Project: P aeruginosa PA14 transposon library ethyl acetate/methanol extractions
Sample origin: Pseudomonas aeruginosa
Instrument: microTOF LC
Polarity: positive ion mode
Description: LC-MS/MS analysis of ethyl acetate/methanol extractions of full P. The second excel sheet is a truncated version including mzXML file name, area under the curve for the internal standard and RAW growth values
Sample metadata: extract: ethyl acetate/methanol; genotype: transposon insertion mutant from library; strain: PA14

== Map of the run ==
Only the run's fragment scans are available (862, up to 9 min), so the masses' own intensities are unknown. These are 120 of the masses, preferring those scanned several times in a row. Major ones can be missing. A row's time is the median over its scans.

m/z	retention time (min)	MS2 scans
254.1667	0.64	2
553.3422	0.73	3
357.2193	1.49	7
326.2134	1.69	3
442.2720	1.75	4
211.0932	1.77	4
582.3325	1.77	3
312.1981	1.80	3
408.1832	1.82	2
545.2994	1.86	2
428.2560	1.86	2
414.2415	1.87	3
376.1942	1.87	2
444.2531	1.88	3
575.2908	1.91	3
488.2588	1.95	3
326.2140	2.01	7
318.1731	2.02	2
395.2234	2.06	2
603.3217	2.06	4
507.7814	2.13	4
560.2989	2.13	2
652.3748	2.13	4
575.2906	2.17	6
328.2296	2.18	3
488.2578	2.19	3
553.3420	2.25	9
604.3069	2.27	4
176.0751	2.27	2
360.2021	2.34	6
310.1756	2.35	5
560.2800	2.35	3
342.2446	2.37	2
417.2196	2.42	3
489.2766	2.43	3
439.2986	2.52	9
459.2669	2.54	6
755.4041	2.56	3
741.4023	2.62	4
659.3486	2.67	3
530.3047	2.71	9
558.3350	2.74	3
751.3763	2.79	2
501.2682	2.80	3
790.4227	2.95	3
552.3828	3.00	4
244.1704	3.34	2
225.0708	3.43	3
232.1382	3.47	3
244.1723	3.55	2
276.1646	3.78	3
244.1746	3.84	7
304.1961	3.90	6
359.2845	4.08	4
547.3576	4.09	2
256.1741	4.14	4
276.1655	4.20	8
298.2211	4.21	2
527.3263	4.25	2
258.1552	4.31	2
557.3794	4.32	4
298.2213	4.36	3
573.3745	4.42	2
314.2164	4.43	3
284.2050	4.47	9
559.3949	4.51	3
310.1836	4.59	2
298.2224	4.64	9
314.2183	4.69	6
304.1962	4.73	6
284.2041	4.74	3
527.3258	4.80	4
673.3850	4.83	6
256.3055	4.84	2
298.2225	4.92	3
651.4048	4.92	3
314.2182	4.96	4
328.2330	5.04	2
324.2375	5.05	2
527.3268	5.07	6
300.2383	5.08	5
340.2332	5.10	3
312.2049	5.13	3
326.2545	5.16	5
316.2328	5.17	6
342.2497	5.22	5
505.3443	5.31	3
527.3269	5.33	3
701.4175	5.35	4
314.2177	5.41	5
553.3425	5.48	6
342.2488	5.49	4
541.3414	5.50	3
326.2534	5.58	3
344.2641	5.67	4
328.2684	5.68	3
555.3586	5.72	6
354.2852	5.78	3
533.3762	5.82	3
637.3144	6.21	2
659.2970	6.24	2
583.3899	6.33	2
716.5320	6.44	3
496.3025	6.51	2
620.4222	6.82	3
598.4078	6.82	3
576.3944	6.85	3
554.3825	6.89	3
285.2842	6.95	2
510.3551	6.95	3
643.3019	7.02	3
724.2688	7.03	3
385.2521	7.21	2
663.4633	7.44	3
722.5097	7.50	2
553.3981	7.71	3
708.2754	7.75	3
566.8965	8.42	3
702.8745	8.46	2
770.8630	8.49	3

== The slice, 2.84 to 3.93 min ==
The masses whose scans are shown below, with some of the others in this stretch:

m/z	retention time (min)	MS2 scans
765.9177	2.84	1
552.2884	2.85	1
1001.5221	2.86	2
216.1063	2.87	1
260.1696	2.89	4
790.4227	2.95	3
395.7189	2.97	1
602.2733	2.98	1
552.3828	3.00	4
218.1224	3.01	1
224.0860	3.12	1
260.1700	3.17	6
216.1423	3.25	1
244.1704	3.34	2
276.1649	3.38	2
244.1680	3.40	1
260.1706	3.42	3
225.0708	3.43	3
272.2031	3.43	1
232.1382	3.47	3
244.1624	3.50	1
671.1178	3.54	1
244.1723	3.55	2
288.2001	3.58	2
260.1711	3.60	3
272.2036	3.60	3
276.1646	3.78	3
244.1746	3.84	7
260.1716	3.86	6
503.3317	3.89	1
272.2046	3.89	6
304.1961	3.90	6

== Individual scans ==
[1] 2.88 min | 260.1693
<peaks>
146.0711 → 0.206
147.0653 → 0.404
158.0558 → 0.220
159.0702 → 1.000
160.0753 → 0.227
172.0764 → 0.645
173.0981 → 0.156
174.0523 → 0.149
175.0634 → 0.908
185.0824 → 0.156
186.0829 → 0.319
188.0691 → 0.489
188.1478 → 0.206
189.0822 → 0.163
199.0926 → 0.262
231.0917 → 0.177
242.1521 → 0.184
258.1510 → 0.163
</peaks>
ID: Reads as calcium adduct ion (CaC15H26N+). A better scan would help confirm this. (p = 0.81)

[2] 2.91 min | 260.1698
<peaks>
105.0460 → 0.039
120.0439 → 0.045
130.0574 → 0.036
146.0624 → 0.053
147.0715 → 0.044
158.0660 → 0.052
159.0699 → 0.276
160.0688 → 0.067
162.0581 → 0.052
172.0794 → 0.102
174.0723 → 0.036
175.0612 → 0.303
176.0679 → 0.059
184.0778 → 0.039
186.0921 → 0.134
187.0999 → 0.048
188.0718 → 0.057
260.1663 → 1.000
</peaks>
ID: Reads as calcium adduct ion (CaC15H26N+). (p = 0.82)

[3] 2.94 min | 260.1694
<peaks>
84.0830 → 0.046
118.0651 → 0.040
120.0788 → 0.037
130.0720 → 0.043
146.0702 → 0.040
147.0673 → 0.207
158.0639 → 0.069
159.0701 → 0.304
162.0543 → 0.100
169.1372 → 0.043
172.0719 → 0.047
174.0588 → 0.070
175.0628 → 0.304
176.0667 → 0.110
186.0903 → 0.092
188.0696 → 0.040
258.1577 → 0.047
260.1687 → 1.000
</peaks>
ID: Reads as calcium adduct ion (CaC15H26N+). A better scan would help confirm this. (p = 0.70)

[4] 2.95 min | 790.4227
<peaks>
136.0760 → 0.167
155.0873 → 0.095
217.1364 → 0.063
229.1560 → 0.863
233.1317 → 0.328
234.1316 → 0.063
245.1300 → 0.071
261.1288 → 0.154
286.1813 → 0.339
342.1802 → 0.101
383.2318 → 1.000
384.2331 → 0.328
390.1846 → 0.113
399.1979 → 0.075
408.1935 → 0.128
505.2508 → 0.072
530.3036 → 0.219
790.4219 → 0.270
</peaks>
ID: Ion formula probably C41H56N7O9+. A better scan would help confirm this. (p = 0.52).
Possible structures for C41H55N7O9 [M+H]+ (probability):
  CCC(C)C(NC(=O)C1CCCN1C(=O)CNC(=O)C1CCCN1C(=O)C(Cc1ccccc1)NC(=O)C1CCCN1C(=O)C(N)Cc1ccc(O)cc1)C(=O)O (0.31)
  other (0.69)
Peak formulas, by exact mass:
  136.0760 = C8H10NO+
  233.1317 = C18H17+
  790.4219 = C41H56N7O9+ precursor

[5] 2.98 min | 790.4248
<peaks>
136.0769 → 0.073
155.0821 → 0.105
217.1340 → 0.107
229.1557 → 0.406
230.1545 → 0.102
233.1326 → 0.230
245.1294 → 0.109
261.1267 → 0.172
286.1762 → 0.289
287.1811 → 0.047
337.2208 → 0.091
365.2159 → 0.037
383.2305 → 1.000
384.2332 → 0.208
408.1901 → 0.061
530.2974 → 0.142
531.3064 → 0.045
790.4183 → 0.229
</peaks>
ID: Ion formula probably C41H56N7O9+. A better scan would help confirm this. (p = 0.73).
Possible structures for C41H55N7O9 [M+H]+ (probability):
  CCC(C)C(NC(=O)C1CCCN1C(=O)CNC(=O)C1CCCN1C(=O)C(Cc1ccccc1)NC(=O)C1CCCN1C(=O)C(N)Cc1ccc(O)cc1)C(=O)O (0.42)
  other (0.58)
Peak formulas, by exact mass:
  136.0769 = C8H10NO+
  155.0821 = C7H11N2O2+
  217.1340 = C13H17N2O+
  229.1557 = C11H21N2O3+
  230.1545 = C15H20NO+
  233.1326 = C18H17+
  245.1294 = C14H17N2O2+
  261.1267 = C19H17O+
  790.4183 = C41H56N7O9+ precursor

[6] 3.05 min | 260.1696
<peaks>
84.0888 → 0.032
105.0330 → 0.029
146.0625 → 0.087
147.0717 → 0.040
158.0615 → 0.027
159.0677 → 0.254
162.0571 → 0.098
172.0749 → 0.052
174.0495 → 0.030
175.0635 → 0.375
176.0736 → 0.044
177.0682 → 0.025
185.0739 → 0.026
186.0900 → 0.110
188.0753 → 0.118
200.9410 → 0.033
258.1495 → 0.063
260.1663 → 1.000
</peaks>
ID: Reads as calcium adduct ion (CaC15H26N+). (p = 0.82)

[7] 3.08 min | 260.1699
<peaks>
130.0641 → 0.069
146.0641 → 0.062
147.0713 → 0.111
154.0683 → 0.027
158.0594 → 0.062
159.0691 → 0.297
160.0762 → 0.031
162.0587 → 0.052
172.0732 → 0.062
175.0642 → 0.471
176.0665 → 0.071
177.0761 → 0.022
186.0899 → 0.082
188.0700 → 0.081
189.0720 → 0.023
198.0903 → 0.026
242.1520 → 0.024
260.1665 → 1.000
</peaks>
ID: Reads as calcium adduct ion (CaC15H26N+). (p = 0.82)

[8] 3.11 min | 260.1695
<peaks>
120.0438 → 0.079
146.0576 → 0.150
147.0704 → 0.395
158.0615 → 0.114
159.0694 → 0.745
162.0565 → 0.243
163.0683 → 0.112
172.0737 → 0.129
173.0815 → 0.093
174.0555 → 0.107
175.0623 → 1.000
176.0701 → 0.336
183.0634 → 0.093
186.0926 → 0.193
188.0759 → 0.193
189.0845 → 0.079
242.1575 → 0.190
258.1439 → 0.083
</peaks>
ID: Reads as calcium adduct ion (CaC15H26N+). A better scan would help confirm this. (p = 0.67)

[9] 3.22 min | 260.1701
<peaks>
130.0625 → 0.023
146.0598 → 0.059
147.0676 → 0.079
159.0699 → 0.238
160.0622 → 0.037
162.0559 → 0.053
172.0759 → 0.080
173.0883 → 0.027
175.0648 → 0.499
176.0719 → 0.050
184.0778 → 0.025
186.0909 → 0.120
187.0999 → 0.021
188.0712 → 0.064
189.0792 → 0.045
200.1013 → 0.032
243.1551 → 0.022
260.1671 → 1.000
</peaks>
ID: Reads as calcium adduct ion (CaC15H26N+). (p = 0.82)

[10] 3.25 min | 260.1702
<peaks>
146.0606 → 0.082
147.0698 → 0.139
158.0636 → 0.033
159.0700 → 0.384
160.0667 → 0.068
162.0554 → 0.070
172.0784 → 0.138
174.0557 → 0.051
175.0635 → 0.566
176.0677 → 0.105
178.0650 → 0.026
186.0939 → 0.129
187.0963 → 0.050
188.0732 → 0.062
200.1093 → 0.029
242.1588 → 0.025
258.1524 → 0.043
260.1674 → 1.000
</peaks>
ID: Reads as calcium adduct ion (CaC15H26N+). (p = 0.53)

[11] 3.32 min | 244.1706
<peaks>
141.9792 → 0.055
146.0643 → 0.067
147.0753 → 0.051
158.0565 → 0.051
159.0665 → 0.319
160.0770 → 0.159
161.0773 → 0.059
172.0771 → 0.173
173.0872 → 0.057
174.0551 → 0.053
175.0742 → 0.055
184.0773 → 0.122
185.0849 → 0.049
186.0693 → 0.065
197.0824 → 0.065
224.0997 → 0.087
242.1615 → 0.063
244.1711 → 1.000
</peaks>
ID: Ion C16H22NO+, likely [M+H]+ of C16H21NO; structure open.

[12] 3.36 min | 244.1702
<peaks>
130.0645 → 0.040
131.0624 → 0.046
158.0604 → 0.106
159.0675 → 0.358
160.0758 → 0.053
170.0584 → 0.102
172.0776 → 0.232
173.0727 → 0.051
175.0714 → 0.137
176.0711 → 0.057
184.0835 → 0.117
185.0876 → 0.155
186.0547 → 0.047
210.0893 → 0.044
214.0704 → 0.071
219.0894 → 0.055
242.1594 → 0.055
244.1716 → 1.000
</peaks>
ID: Composition C16H22NO+; not identified further.

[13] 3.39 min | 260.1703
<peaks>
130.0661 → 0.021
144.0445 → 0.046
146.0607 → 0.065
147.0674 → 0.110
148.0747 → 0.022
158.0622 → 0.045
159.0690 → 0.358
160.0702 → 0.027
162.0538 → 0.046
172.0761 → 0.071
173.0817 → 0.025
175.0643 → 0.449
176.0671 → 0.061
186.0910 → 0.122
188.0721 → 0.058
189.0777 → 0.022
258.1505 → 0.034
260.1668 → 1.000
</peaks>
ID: Reads as calcium adduct ion (CaC15H26N+). (p = 0.82)

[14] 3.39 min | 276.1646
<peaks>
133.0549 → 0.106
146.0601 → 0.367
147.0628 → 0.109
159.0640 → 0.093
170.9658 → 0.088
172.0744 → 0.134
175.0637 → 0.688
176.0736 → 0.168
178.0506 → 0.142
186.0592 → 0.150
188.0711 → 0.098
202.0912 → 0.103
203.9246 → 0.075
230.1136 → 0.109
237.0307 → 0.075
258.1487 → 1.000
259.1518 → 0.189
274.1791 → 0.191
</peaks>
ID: Reads as calcium adduct ion (CaC15H26NO+). (p = 0.58)

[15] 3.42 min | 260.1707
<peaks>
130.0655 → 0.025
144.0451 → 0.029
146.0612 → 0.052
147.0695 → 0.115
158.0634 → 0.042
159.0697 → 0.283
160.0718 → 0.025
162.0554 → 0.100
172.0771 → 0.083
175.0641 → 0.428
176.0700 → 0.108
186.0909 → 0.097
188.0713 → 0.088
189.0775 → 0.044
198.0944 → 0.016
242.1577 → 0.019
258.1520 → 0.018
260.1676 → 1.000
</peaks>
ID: Reads as calcium adduct ion (CaC15H26N+). (p = 0.70)

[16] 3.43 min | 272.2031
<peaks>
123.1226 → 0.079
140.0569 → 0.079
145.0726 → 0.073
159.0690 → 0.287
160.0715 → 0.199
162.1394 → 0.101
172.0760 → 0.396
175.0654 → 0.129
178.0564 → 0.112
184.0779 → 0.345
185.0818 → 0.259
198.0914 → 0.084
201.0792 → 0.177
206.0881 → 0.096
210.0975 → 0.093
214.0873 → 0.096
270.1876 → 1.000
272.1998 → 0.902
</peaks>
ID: Ion formula probably C18H26NO+. A better scan would help confirm this.

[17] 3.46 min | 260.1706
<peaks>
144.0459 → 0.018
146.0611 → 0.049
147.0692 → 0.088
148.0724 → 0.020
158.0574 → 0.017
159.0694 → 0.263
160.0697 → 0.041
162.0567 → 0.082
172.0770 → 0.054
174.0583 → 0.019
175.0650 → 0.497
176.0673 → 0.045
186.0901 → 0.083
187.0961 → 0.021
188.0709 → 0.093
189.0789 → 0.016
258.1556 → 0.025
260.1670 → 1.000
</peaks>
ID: Reads as calcium adduct ion (CaC15H26N+). (p = 0.82)

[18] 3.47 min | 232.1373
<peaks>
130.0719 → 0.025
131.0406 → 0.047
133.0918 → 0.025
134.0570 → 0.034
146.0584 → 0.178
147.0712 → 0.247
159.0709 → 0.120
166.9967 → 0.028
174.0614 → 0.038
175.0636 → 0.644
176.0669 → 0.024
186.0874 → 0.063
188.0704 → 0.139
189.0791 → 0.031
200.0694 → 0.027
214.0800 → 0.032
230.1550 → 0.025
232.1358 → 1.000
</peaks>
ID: Reads as calcium adduct ion (CaC13H22N+). A better scan would help confirm this. (p = 0.67)

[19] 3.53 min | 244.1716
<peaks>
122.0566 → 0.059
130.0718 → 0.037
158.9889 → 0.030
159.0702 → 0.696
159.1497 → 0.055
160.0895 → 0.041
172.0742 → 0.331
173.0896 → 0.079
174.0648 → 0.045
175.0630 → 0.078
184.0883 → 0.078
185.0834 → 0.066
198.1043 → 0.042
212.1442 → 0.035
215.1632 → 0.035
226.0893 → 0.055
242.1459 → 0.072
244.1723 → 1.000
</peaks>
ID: Tentatively HHQ, CCCCCCCc1cc(=O)c2ccccc2[nH]1 (C16H21NO, [M+H]+).

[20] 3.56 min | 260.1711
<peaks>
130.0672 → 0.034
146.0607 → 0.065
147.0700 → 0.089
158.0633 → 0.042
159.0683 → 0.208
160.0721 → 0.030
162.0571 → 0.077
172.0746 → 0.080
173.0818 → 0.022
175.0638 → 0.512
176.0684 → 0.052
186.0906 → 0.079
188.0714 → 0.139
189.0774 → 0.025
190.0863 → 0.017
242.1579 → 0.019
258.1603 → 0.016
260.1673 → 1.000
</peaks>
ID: Reads as calcium adduct ion (CaC15H26N+). (p = 0.82)

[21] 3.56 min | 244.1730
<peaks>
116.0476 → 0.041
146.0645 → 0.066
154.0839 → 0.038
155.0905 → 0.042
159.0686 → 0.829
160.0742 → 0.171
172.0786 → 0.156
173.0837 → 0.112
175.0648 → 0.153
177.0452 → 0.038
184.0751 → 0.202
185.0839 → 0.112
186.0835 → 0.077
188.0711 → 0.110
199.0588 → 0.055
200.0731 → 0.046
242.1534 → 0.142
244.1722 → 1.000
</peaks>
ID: C16H21NO, seen as [M+H]+; assigned to HHQ, CCCCCCCc1cc(=O)c2ccccc2[nH]1.

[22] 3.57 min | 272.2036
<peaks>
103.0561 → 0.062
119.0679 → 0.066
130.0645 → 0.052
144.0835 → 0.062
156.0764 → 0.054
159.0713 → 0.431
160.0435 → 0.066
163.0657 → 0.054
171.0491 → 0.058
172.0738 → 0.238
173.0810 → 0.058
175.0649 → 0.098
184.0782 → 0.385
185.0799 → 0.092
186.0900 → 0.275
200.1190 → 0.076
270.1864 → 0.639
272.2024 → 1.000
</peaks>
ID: Ion C18H26NO+, likely [M+H]+ of C18H25NO; structure open.

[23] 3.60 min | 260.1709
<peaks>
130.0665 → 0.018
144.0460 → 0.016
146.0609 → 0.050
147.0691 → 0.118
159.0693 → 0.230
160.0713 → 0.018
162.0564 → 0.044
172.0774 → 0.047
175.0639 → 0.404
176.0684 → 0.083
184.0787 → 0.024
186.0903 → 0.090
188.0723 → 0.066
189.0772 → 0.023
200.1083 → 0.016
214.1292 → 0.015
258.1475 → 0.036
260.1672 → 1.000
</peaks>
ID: Reads as calcium adduct ion (CaC15H26N+). (p = 0.82)

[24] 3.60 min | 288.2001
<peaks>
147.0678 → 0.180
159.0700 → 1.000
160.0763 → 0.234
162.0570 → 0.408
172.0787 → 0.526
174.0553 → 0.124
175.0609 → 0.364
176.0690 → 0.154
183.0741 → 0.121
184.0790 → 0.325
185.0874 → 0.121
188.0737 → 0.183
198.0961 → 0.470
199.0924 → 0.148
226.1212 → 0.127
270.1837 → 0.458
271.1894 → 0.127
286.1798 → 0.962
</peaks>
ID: Composition C18H26NO2+; not identified further.

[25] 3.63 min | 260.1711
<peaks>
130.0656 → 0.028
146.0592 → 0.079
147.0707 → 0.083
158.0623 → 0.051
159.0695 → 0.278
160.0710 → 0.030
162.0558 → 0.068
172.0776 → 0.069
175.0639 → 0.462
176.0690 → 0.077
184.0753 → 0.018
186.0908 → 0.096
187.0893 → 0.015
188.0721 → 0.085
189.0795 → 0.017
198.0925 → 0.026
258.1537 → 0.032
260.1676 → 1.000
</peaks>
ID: Reads as calcium adduct ion (CaC15H26N+). (p = 0.82)

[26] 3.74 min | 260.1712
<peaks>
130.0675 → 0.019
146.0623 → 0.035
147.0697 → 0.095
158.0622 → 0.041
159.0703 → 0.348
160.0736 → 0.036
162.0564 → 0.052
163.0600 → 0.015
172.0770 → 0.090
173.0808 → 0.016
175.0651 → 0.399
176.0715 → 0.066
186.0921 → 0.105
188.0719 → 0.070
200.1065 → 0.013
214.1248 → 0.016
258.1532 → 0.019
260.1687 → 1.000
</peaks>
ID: Reads as calcium adduct ion (CaC15H26N+). (p = 0.82)

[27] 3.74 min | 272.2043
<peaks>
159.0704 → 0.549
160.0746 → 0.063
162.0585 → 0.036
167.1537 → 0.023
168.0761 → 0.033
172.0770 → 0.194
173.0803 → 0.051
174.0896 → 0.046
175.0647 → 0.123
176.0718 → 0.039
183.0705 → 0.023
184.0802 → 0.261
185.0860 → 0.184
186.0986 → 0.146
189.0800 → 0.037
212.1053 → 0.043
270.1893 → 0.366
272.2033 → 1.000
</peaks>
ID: Ion formula probably C18H26NO+. A better scan would help confirm this. Much of the strong signal is not assigned to this ion.

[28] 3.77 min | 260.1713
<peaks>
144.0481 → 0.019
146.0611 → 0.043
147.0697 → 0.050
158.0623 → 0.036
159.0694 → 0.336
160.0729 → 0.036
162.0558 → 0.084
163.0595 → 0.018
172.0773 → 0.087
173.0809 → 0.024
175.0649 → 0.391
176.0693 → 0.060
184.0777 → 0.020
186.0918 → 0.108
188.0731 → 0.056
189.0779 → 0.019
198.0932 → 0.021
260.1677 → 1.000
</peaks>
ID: Reads as calcium adduct ion (CaC15H26N+). (p = 0.82)

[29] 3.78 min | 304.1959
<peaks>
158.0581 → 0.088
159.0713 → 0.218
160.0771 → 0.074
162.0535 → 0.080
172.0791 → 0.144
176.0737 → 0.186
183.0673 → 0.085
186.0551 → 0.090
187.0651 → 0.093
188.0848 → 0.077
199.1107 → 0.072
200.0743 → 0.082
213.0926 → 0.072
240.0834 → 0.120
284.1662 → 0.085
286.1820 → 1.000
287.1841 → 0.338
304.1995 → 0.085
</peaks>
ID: Ion formula probably C18H26NO3+. Much of the strong signal is not assigned to this ion.

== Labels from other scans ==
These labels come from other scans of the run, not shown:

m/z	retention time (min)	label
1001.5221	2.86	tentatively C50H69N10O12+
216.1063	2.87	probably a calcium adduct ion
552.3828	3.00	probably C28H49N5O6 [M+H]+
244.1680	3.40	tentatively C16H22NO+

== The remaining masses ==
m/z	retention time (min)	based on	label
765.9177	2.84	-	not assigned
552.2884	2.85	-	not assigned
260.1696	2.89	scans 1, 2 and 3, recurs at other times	probably a calcium adduct ion (perhaps background, or a peak's tail)
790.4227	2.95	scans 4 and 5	tentatively C41H56N7O9+
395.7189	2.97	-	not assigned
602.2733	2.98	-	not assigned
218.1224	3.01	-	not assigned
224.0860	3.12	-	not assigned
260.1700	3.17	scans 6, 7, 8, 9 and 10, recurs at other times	probably a calcium adduct ion (perhaps background, or a peak's tail)
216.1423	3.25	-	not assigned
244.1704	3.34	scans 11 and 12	probably C16H21NO [M+H]+
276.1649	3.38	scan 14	probably a calcium adduct ion
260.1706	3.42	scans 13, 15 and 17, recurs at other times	probably a calcium adduct ion (perhaps background, or a peak's tail)
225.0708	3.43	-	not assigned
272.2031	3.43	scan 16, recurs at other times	tentatively C18H26NO+ (perhaps background, or a peak's tail)
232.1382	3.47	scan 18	probably a calcium adduct ion
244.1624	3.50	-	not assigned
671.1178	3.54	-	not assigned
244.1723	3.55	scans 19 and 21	likely HHQ, C16H21NO [M+H]+
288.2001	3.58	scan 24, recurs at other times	probably C18H26NO2+ (perhaps background, or a peak's tail)
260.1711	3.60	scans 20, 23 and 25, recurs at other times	probably a calcium adduct ion (perhaps background, or a peak's tail)
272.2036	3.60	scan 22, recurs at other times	probably C18H25NO [M+H]+ (perhaps background, or a peak's tail)
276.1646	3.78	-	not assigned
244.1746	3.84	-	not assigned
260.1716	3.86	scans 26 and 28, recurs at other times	probably a calcium adduct ion (perhaps background, or a peak's tail)
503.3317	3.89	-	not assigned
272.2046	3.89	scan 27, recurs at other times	tentatively C18H26NO+ (the spectrum may be mixed) (perhaps background, or a peak's tail)
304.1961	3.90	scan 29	tentatively C18H26NO3+ (the spectrum may be mixed)